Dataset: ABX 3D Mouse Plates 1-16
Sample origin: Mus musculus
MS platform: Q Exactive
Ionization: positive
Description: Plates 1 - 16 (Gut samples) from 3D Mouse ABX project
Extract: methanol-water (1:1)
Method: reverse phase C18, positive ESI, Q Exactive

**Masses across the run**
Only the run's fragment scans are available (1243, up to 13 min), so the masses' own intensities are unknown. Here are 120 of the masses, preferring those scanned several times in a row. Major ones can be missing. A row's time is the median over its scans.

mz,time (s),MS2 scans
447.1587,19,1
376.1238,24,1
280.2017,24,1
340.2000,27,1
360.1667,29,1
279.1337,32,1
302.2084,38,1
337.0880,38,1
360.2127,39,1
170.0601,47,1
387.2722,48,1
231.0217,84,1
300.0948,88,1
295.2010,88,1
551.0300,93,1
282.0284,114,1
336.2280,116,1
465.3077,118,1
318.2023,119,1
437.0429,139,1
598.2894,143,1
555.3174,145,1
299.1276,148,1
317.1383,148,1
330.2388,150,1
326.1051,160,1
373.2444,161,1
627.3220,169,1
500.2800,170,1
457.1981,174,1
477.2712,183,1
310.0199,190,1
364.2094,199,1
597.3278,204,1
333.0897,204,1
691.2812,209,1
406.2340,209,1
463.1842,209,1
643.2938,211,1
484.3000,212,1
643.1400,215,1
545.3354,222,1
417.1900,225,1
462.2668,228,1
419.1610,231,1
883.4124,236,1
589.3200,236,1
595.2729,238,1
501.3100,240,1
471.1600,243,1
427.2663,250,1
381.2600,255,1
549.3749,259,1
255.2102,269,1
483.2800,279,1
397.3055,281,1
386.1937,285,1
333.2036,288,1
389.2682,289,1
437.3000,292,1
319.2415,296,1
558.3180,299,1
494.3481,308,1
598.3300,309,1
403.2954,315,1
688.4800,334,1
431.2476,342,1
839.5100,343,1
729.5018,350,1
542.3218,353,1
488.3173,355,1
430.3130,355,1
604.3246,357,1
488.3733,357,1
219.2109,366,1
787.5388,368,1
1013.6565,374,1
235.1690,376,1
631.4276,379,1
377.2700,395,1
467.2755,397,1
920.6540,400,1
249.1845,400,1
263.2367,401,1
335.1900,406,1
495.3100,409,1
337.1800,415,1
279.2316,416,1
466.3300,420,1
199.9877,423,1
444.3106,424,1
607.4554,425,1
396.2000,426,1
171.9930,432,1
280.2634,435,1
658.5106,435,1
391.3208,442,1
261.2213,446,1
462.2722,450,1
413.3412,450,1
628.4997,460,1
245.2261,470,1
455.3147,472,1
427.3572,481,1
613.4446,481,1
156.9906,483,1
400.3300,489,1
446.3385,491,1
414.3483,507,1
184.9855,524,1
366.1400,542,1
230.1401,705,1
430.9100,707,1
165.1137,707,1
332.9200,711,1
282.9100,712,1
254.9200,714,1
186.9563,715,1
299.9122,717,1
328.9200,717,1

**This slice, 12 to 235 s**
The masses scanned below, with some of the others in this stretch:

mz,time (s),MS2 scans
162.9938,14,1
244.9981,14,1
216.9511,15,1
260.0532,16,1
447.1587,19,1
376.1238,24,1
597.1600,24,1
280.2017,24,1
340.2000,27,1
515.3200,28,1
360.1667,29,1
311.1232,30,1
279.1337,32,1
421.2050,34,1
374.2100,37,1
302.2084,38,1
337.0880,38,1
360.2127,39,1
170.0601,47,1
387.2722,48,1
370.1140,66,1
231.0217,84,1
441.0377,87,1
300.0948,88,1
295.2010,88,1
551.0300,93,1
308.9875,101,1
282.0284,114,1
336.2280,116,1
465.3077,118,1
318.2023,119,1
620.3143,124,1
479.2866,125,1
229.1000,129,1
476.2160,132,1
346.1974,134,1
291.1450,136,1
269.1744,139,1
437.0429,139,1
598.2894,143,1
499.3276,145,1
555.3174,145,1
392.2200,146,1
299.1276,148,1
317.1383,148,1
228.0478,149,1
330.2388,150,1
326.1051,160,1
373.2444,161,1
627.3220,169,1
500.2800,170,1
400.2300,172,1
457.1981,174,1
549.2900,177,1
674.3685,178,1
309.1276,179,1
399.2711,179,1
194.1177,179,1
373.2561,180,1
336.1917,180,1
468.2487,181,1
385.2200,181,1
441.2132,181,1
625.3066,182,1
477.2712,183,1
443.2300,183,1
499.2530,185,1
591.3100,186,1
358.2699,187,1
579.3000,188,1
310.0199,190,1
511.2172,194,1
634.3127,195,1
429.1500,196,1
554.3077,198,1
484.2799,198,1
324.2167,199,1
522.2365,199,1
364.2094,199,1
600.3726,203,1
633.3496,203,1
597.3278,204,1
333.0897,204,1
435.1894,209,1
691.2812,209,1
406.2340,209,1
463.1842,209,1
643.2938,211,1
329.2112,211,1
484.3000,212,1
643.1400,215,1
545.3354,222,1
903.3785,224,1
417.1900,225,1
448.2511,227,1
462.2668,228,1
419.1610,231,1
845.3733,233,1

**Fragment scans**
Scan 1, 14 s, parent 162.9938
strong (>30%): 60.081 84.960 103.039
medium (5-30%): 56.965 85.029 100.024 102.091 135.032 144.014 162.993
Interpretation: Low-mass fragments fit 85.029 C4H5O2+. Often a marker: 85.029 (the acylcarnitine marker); isomers are possible.

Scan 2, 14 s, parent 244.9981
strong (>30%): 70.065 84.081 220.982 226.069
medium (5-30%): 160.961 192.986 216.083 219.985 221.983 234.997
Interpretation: Not annotated.

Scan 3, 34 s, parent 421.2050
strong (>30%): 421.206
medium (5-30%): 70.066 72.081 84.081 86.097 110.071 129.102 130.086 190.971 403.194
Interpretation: Tentative composition C18H30N4NaO6+. Another ion of the same compound would help confirm this.
Peak formulas, by exact mass: 421.206 C18H30N4NaO6+ (precursor); 403.194 C18H28N4NaO5+ (H2O lost); 130.086 C6H12NO2+; 129.102 C6H13N2O+; 110.071 C5H8N3+; 86.097 C5H12N+; 84.081 C5H10N+; 72.081 C4H10N+; 70.066 C4H8N+

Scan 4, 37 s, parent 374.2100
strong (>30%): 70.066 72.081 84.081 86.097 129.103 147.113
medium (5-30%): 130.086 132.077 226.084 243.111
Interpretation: Tentative composition C17H32N3O4S+. Another ion of the same compound would help confirm this.
Peak formulas, by exact mass: 147.113 C6H15N2O2+; 132.077 C4H10N3O2+; 130.086 C6H12NO2+; 129.103 C6H13N2O+; 86.097 C5H12N+; 84.081 C5H10N+; 72.081 C4H10N+; 70.066 C4H8N+

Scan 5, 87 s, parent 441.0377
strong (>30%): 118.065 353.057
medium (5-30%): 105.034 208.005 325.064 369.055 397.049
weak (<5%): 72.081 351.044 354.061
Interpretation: Neutral losses: CO2 to 397.049. Low-mass fragments fit 118.065 C8H8N+.

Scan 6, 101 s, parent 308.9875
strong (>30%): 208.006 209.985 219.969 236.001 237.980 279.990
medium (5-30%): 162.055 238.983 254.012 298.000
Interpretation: Unknown.

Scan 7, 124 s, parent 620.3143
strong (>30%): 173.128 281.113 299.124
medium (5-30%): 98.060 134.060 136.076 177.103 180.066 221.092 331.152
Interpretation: Low-mass fragments fit 136.076 C8H10NO+, 98.060 C5H8NO+.

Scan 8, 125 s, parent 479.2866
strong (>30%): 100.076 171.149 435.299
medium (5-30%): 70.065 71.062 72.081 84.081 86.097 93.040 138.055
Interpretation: Ranked ion formulas (unconfirmed): C24H39N4O6+ 0.18. Neutral losses: CO2 to 435.299. Low-mass fragments fit 100.076 C5H10NO+, 86.097 C5H12N+, 84.081 C5H10N+, 72.081 C4H10N+, 70.065 C4H8N+. Often a marker: 86.097 (leucine or isoleucine immonium); isomers are possible.

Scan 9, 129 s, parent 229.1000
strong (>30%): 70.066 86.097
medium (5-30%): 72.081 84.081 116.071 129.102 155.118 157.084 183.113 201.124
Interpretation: Ranked ion formulas (unconfirmed): C10H17N2O2S+ 0.71. Assuming C10H17N2O2S+: assigned product ions: 183.113 C9H15N2O2+, 155.118 C8H15N2O+, 129.102 C6H13N2O+, 116.071 C5H10NO2+, 86.097 C5H12N+, 84.081 C5H10N+, 72.081 C4H10N+, 70.066 C4H8N+.

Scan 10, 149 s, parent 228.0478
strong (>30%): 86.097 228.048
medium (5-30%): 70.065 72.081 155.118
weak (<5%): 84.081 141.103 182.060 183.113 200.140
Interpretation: Low-mass fragments fit 72.081 C4H10N+, 70.065 C4H8N+. Often a marker: 70.065 (proline immonium); isomers are possible.

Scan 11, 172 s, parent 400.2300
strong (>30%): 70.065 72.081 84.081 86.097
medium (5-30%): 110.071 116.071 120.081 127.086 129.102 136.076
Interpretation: Low-mass fragments fit 136.076 C8H10NO+, 129.102 C6H13N2O+, 120.081 C8H10N+, 116.071 C5H10NO2+, 86.097 C5H12N+, 84.081 C5H10N+, 72.081 C4H10N+, 70.065 C4H8N+. Often a marker: 136.076 (tyrosine immonium), 120.081 (phenylalanine immonium), 86.097 (leucine or isoleucine immonium); isomers are possible.

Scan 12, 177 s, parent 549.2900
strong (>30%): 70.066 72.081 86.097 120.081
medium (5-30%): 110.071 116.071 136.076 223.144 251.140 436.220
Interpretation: Likely formula C27H40N4O8 ([M+H]+, ion C27H41N4O8+).
Peak formulas, by exact mass: 436.220 C22H32N2O7+•; 251.140 C13H19N2O3+; 223.144 C12H19N2O2+; 136.076 C8H10NO+; 120.081 C8H10N+; 116.071 C5H10NO2+; 110.071 C5H8N3+; 86.097 C5H12N+; 72.081 C4H10N+; 70.066 C4H8N+

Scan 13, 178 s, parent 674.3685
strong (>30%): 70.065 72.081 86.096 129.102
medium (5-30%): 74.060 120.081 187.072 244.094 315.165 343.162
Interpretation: Ranked ion formulas (unconfirmed): C32H56N3O10S+ 0.11. Low-mass fragments fit 129.102 C6H13N2O+, 120.081 C8H10N+, 86.096 C5H12N+, 74.060 C3H8NO+, 72.081 C4H10N+, 70.065 C4H8N+. Often a marker: 86.096 (leucine or isoleucine immonium), 70.065 (proline immonium); isomers are possible.

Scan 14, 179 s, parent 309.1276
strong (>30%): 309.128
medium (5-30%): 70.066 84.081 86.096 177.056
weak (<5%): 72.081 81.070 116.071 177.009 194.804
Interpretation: Ranked ion formulas (unconfirmed): C15H21N2O3S+ 0.08. Low-mass fragments fit 116.071 C5H10NO2+, 86.096 C5H12N+, 84.081 C5H10N+, 81.070 C6H9+, 72.081 C4H10N+, 70.066 C4H8N+. Often a marker: 86.096 (leucine or isoleucine immonium), 84.081 (lysine or pipecolate immonium), 70.066 (proline immonium); isomers are possible.

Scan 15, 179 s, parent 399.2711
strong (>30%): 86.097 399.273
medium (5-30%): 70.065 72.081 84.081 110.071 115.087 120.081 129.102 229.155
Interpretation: Ranked ion formulas (unconfirmed): C18H35N6O4+ 0.28. Low-mass fragments fit 129.102 C6H13N2O+, 120.081 C8H10N+, 115.087 C5H11N2O+, 110.071 C5H8N3+, 86.097 C5H12N+, 84.081 C5H10N+, 72.081 C4H10N+, 70.065 C4H8N+. Often a marker: 120.081 (phenylalanine immonium), 110.071 (histidine immonium), 86.097 (leucine or isoleucine immonium); isomers are possible.

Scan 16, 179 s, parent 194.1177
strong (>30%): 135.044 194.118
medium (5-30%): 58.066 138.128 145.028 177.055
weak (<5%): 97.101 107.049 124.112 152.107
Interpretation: Tentative composition C11H16NO2+.
Peak formulas, by exact mass: 194.118 C11H16NO2+ (precursor); 152.107 C9H14NO+ (C2H2O lost); 138.128 C9H16N+ (C2O2 lost); 135.044 C8H7O2+ (C3H9N lost); 124.112 C8H14N+ (C3H2O2 lost); 107.049 C7H7O+ (C4H9NO lost); 97.101 C7H13+ (C4H3NO2 lost); 58.066 C3H8N+
Structure candidates for C11H16NO2 [M]+, most likely first: (4-carboxyphenyl)methyl-trimethylazanium, C[N+](C)(C)Cc1ccc(C(=O)O)cc1, p=16%; not listed, p=84%

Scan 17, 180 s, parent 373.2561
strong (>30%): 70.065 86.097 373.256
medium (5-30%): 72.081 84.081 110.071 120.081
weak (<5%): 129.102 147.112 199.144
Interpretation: Tentative composition C16H33N6O4+. The call may need more than this one scan.
Peak formulas, by exact mass: 373.256 C16H33N6O4+ (precursor); 199.144 C10H19N2O2+; 147.112 C6H15N2O2+; 129.102 C6H13N2O+; 120.081 C8H10N+; 110.071 C5H8N3+; 86.097 C5H12N+; 84.081 C5H10N+; 72.081 C4H10N+; 70.065 C4H8N+
Structure candidates for C16H32N6O4 [M+H]+, most likely first: Arg-Val-Val, CC(C)C(NC(=O)C(NC(=O)C(N)CCCN=C(N)N)C(C)C)C(=O)O, p=27%; not listed, p=73%

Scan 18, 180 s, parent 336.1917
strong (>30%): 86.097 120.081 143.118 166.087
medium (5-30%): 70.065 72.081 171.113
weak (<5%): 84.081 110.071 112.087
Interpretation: Likely formula C17H25N3O4 ([M+H]+, ion C17H26N3O4+).
Peak formulas, by exact mass: 171.113 C8H15N2O2+; 166.087 C9H12NO2+; 143.118 C7H15N2O+; 120.081 C8H10N+; 86.097 C5H12N+; 84.081 C5H10N+; 72.081 C4H10N+; 70.065 C4H8N+
Structure candidates for C17H25N3O4 [M+H]+, most likely first: Gly-Ile-Phe, CCC(C)C(NC(=O)CN)C(=O)NC(Cc1ccccc1)C(=O)O, p=22%; Gly-Leu-Phe, CC(C)CC(NC(=O)CN)C(=O)NC(Cc1ccccc1)C(=O)O, p=19%; not listed, p=59%

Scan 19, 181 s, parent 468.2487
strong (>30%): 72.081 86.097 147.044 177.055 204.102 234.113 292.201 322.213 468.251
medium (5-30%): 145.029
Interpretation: Likely formula C26H33N3O5 ([M+H]+, ion C26H34N3O5+).
Peak formulas, by exact mass: 468.251 C26H34N3O5+ (precursor); 322.213 C17H28N3O3+; 292.201 C16H26N3O2+; 234.113 C13H16NO3+; 204.102 C12H14NO2+; 177.055 C10H9O3+; 147.044 C9H7O2+; 145.029 C9H5O2+; 86.097 C5H12N+; 72.081 C4H10N+
Structure candidates for C26H33N3O5 [M+H]+, most likely first: COc1cc(C=CC(=O)N(CCCCN)CCCNC(=O)C=Cc2ccc(O)cc2)ccc1O, p=18%; COc1cc(C=CC(=O)NCCCN(CCCCN)C(=O)C=Cc2ccc(O)cc2)ccc1O, p=10%; COc1cc(C=CC(=O)NCCCCNCCCNC(=O)C=Cc2ccc(O)cc2)ccc1O, p=4%; COc1cc(C=CC(=O)NCCCNCCCCNC(=O)C=Cc2ccc(O)cc2)ccc1O, p=4%; not listed, p=64%

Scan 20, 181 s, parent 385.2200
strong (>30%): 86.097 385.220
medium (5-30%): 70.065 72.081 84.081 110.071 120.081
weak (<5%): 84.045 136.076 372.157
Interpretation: Low-mass fragments fit 136.076 C8H10NO+, 120.081 C8H10N+, 110.071 C5H8N3+, 86.097 C5H12N+, 84.081 C5H10N+, 84.045 C4H6NO+, 72.081 C4H10N+, 70.065 C4H8N+. Often a marker: 120.081 (phenylalanine immonium), 110.071 (histidine immonium), 86.097 (leucine or isoleucine immonium); isomers are possible.

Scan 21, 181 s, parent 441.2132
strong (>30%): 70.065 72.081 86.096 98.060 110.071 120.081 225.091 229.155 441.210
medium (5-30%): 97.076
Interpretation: Ranked ion formulas (unconfirmed): C23H29N4O5+ 0.70. If right, neutral C23H28N4O5, [M+H]+. Assuming C23H29N4O5+: fragment formulas: 229.155 C11H21N2O3+, 225.091 C15H13O2+, 120.081 C8H10N+, 110.071 C5H8N3+, 98.060 C5H8NO+, 97.076 C5H9N2+, 86.096 C5H12N+, 72.081 C4H10N+, 70.065 C4H8N+.

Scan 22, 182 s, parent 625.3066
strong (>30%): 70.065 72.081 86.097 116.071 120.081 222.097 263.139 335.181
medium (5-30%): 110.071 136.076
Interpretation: Tentative composition C29H45N4O11+.
Peak formulas, by exact mass: 263.139 C14H19N2O3+; 222.097 C8H16NO6+; 136.076 C8H10NO+; 120.081 C8H10N+; 116.071 C5H10NO2+; 110.071 C5H8N3+; 86.097 C5H12N+; 72.081 C4H10N+; 70.065 C4H8N+

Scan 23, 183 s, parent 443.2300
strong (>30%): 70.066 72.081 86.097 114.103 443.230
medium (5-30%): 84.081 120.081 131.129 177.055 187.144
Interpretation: Low-mass fragments fit 131.129 C5H15N4+, 120.081 C8H10N+, 114.103 C5H12N3+, 86.097 C5H12N+, 84.081 C5H10N+, 72.081 C4H10N+, 70.066 C4H8N+. Often a marker: 120.081 (phenylalanine immonium), 86.097 (leucine or isoleucine immonium), 84.081 (lysine or pipecolate immonium); isomers are possible.

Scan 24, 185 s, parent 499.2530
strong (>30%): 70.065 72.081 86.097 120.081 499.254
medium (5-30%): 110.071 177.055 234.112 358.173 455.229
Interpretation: Likely formula C24H36N4O6 ([M+Na]+, ion C24H36N4NaO6+). A better scan would help confirm this.
Peak formulas, by exact mass: 499.254 C24H36N4NaO6+ (precursor); 358.173 C17H25N3NaO4+; 234.112 C13H16NO3+; 177.055 C10H9O3+; 120.081 C8H10N+; 110.071 C5H8N3+; 86.097 C5H12N+; 72.081 C4H10N+; 70.065 C4H8N+
Structure candidates for C24H36N4O6 [M+Na]+, most likely first: CCC(C)C(N)C(=O)NC(C(=O)NC(Cc1ccccc1)C(=O)N1CCCC1C(=O)O)C(C)O (in silico), p=8%; CCC(C)C(NC(=O)C(N)C(C)O)C(=O)NC(Cc1ccccc1)C(=O)N1CCCC1C(=O)O (in silico), p=3%; not listed, p=89%

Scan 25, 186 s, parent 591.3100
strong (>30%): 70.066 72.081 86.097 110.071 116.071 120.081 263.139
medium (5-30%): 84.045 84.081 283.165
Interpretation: Ranked ion formulas (unconfirmed): C31H47N2O7S+ 0.11. Low-mass fragments fit 120.081 C8H10N+, 116.071 C5H10NO2+, 110.071 C5H8N3+, 86.097 C5H12N+, 84.081 C5H10N+, 84.045 C4H6NO+, 72.081 C4H10N+, 70.066 C4H8N+. Often a marker: 120.081 (phenylalanine immonium), 110.071 (histidine immonium), 86.097 (leucine or isoleucine immonium); isomers are possible.

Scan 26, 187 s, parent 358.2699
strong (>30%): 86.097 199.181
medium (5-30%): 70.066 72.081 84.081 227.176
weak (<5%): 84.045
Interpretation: Likely formula C18H35N3O4 ([M+H]+, ion C18H36N3O4+).
Peak formulas, by exact mass: 227.176 C12H23N2O2+; 199.181 C11H23N2O+; 86.097 C5H12N+; 84.081 C5H10N+; 72.081 C4H10N+; 70.066 C4H8N+
Structure candidates for C18H35N3O4 [M+H]+, most likely first: Leu-leu-leu, CC(C)CC(N)C(=O)NC(CC(C)C)C(=O)NC(CC(C)C)C(=O)O, p=15%; Ile-Ile-Ile, CCC(C)C(N)C(=O)NC(C(=O)NC(C(=O)O)C(C)CC)C(C)CC, p=4%; not listed, p=81%

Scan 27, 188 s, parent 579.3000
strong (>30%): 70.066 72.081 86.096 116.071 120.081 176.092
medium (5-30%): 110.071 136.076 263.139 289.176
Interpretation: Tentative composition C26H44N4NaO9+. Another ion of the same compound would help confirm this.
Peak formulas, by exact mass: 289.176 C13H25N2O5+; 263.139 C14H19N2O3+; 176.092 C7H14NO4+; 136.076 C8H10NO+; 120.081 C8H10N+; 116.071 C5H10NO2+; 110.071 C5H8N3+; 86.096 C5H12N+; 72.081 C4H10N+; 70.066 C4H8N+

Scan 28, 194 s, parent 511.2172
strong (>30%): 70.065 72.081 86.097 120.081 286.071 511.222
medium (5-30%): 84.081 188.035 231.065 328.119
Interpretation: Low-mass fragments fit 120.081 C8H10N+, 86.097 C5H12N+, 84.081 C5H10N+, 72.081 C4H10N+, 70.065 C4H8N+. Often a marker: 120.081 (phenylalanine immonium), 86.097 (leucine or isoleucine immonium), 84.081 (lysine or pipecolate immonium); isomers are possible.

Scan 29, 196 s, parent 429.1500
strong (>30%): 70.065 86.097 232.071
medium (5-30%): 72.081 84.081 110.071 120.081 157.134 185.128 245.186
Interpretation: Low-mass fragments fit 157.134 C8H17N2O+, 120.081 C8H10N+, 110.071 C5H8N3+, 86.097 C5H12N+, 84.081 C5H10N+, 72.081 C4H10N+, 70.065 C4H8N+. Often a marker: 120.081 (phenylalanine immonium), 86.097 (leucine or isoleucine immonium), 70.065 (proline immonium); isomers are possible.

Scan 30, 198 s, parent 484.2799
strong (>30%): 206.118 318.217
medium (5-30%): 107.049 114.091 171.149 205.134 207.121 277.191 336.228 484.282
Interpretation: Tentatively CC(=O)NCCCCN(CCCNC(=O)CCc1ccc(O)cc1)C(=O)CCc1ccc(O)cc1 (C27H37N3O5, [M+H]+). Class: Phenols.
Peak formulas, by exact mass: 484.282 C27H38N3O5+ (precursor); 336.228 C18H30N3O3+; 318.217 C18H28N3O2+; 277.191 C16H25N2O2+; 206.118 C12H16NO2+; 205.134 C12H17N2O+; 171.149 C9H19N2O+; 114.091 C6H12NO+; 107.049 C7H7O+
Structure candidates for C27H37N3O5 [M+H]+, most likely first: CC(=O)NCCCCN(CCCNC(=O)CCc1ccc(O)cc1)C(=O)CCc1ccc(O)cc1, p=66%; not listed, p=34%

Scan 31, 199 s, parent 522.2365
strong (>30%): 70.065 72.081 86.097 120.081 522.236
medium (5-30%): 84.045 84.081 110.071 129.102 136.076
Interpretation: Comes out with scan 30, and the two masses fit one molecule, C27H37N3O5, as [M+H]+ there and [M+K]+ here. Tentatively CC(=O)NCCCCN(CCCNC(=O)CCc1ccc(O)cc1)C(=O)CCc1ccc(O)cc1 (C27H37N3O5, [M+K]+). Another ion of the same compound would help confirm this.
Peak formulas, by exact mass: 522.236 C27H37KN3O5+ (precursor); 136.076 C8H10NO+; 129.102 C6H13N2O+; 120.081 C8H10N+; 110.071 C5H8N3+; 86.097 C5H12N+; 84.081 C5H10N+; 84.045 C4H6NO+; 72.081 C4H10N+; 70.065 C4H8N+

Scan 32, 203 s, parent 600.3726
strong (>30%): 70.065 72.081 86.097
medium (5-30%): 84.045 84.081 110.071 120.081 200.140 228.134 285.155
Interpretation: Low-mass fragments fit 120.081 C8H10N+, 110.071 C5H8N3+, 86.097 C5H12N+, 84.081 C5H10N+, 84.045 C4H6NO+, 72.081 C4H10N+, 70.065 C4H8N+. Often a marker: 120.081 (phenylalanine immonium), 86.097 (leucine or isoleucine immonium), 70.065 (proline immonium); isomers are possible.

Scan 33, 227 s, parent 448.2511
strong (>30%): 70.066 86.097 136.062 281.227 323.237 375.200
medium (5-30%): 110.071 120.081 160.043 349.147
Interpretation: Likely formula C25H41NO6S ([M+H-2H2O]+, ion C25H38NO4S+). Class: Steroids and steroid derivatives. A better scan would help confirm this.
Peak formulas, by exact mass: 375.200 C22H31O3S+ (C3H7NO lost); 349.147 C19H25O4S+ (C6H13N lost); 323.237 C23H31O+; 281.227 C21H29+; 160.043 C6H10NO2S+; 120.081 C8H10N+; 86.097 C5H12N+; 70.066 C4H8N+

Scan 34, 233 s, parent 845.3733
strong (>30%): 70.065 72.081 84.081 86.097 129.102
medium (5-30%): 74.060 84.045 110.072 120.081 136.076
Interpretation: Low-mass fragments fit 136.076 C8H10NO+, 120.081 C8H10N+, 86.097 C5H12N+, 84.081 C5H10N+, 84.045 C4H6NO+, 74.060 C3H8NO+, 72.081 C4H10N+, 70.065 C4H8N+. Often a marker: 136.076 (tyrosine immonium), 120.081 (phenylalanine immonium), 86.097 (leucine or isoleucine immonium); isomers are possible.

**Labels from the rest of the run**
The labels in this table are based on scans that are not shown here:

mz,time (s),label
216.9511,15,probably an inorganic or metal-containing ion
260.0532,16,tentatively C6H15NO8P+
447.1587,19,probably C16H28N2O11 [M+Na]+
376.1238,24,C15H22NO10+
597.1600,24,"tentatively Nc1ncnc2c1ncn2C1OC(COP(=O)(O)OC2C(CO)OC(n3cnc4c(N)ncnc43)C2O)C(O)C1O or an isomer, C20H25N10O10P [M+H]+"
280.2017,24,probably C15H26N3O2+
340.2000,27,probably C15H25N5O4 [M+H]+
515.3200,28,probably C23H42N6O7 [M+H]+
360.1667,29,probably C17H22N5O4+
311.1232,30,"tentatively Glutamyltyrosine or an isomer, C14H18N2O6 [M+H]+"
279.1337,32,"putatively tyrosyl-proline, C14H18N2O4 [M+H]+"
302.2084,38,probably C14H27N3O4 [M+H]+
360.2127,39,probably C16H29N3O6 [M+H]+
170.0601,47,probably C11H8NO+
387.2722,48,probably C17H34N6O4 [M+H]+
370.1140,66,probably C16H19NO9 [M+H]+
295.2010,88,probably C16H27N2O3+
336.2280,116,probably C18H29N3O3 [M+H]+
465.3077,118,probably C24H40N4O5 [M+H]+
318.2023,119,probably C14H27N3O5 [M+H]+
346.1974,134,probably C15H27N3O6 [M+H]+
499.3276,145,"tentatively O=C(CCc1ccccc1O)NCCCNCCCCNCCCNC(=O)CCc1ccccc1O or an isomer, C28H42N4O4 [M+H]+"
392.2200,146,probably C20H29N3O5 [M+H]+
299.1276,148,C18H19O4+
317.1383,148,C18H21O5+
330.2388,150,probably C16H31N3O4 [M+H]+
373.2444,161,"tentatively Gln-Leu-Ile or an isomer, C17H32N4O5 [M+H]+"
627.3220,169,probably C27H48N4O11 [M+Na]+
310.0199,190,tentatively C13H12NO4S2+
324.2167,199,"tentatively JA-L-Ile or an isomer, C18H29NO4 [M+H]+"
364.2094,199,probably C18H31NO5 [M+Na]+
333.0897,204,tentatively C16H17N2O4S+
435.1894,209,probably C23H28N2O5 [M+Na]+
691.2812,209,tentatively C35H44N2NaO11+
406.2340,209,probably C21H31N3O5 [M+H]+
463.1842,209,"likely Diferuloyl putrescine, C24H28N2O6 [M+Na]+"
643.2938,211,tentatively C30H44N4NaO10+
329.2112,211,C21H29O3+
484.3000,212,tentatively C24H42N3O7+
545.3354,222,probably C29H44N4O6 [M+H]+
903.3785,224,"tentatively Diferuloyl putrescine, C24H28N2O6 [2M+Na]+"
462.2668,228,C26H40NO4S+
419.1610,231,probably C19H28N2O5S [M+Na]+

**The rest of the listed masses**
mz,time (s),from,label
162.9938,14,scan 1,unlabelled
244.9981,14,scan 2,unlabelled
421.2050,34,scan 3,tentatively C18H30N4NaO6+
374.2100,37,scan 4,tentatively C17H32N3O4S+
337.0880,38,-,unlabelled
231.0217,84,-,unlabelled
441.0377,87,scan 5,unlabelled
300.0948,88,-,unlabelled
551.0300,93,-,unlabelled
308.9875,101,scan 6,unlabelled
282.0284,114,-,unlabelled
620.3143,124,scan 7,unlabelled
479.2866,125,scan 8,unlabelled
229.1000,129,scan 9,unlabelled
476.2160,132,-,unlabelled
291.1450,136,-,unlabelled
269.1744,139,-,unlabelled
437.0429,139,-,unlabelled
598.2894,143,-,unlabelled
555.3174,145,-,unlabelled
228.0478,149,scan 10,unlabelled
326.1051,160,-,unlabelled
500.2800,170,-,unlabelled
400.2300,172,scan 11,unlabelled
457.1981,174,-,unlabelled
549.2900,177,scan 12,probably C27H40N4O8 [M+H]+
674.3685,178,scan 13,unlabelled
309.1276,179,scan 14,unlabelled
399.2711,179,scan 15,unlabelled
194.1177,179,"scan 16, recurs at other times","tentatively C11H16NO2+ (perhaps background, or a peak's tail)"
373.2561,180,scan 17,tentatively C16H33N6O4+
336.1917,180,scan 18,probably C17H25N3O4 [M+H]+
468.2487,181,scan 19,probably C26H33N3O5 [M+H]+
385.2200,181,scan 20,unlabelled
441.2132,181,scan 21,unlabelled
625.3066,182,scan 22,tentatively C29H45N4O11+
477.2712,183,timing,probably [M+H]+ of the molecule that gives 499.2530 (C24H36N4O6)
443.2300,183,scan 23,unlabelled
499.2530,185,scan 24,probably C24H36N4O6 [M+Na]+
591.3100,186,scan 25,unlabelled
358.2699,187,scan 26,probably C18H35N3O4 [M+H]+
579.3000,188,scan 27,tentatively C26H44N4NaO9+
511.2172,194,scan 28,unlabelled
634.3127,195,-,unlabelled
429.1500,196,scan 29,unlabelled
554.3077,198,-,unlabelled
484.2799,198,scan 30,"tentatively CC(=O)NCCCCN(CCCNC(=O)CCc1ccc(O)cc1)C(=O)CCc1ccc(O)cc1, C27H37N3O5 [M+H]+"
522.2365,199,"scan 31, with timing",probably [M+K]+ of the molecule that gives 484.2799 (C27H37N3O5)
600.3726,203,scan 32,unlabelled
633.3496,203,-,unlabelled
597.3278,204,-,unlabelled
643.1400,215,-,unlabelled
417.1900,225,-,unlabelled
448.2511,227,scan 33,probably C25H41NO6S [M+H-2H2O]+
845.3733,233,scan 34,unlabelled

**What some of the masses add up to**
- At 185 s, 2 masses probably come from one molecule, C24H36N4O6: 499.2530 [M+Na]+ and 477.2712 [M+H]+.
- At 198 s, 2 masses probably come from one molecule, tentatively CC(=O)NCCCCN(CCCNC(=O)CCc1ccc(O)cc1)C(=O)CCc1ccc(O)cc1 (C27H37N3O5): 484.2799 [M+H]+ and 522.2365 [M+K]+.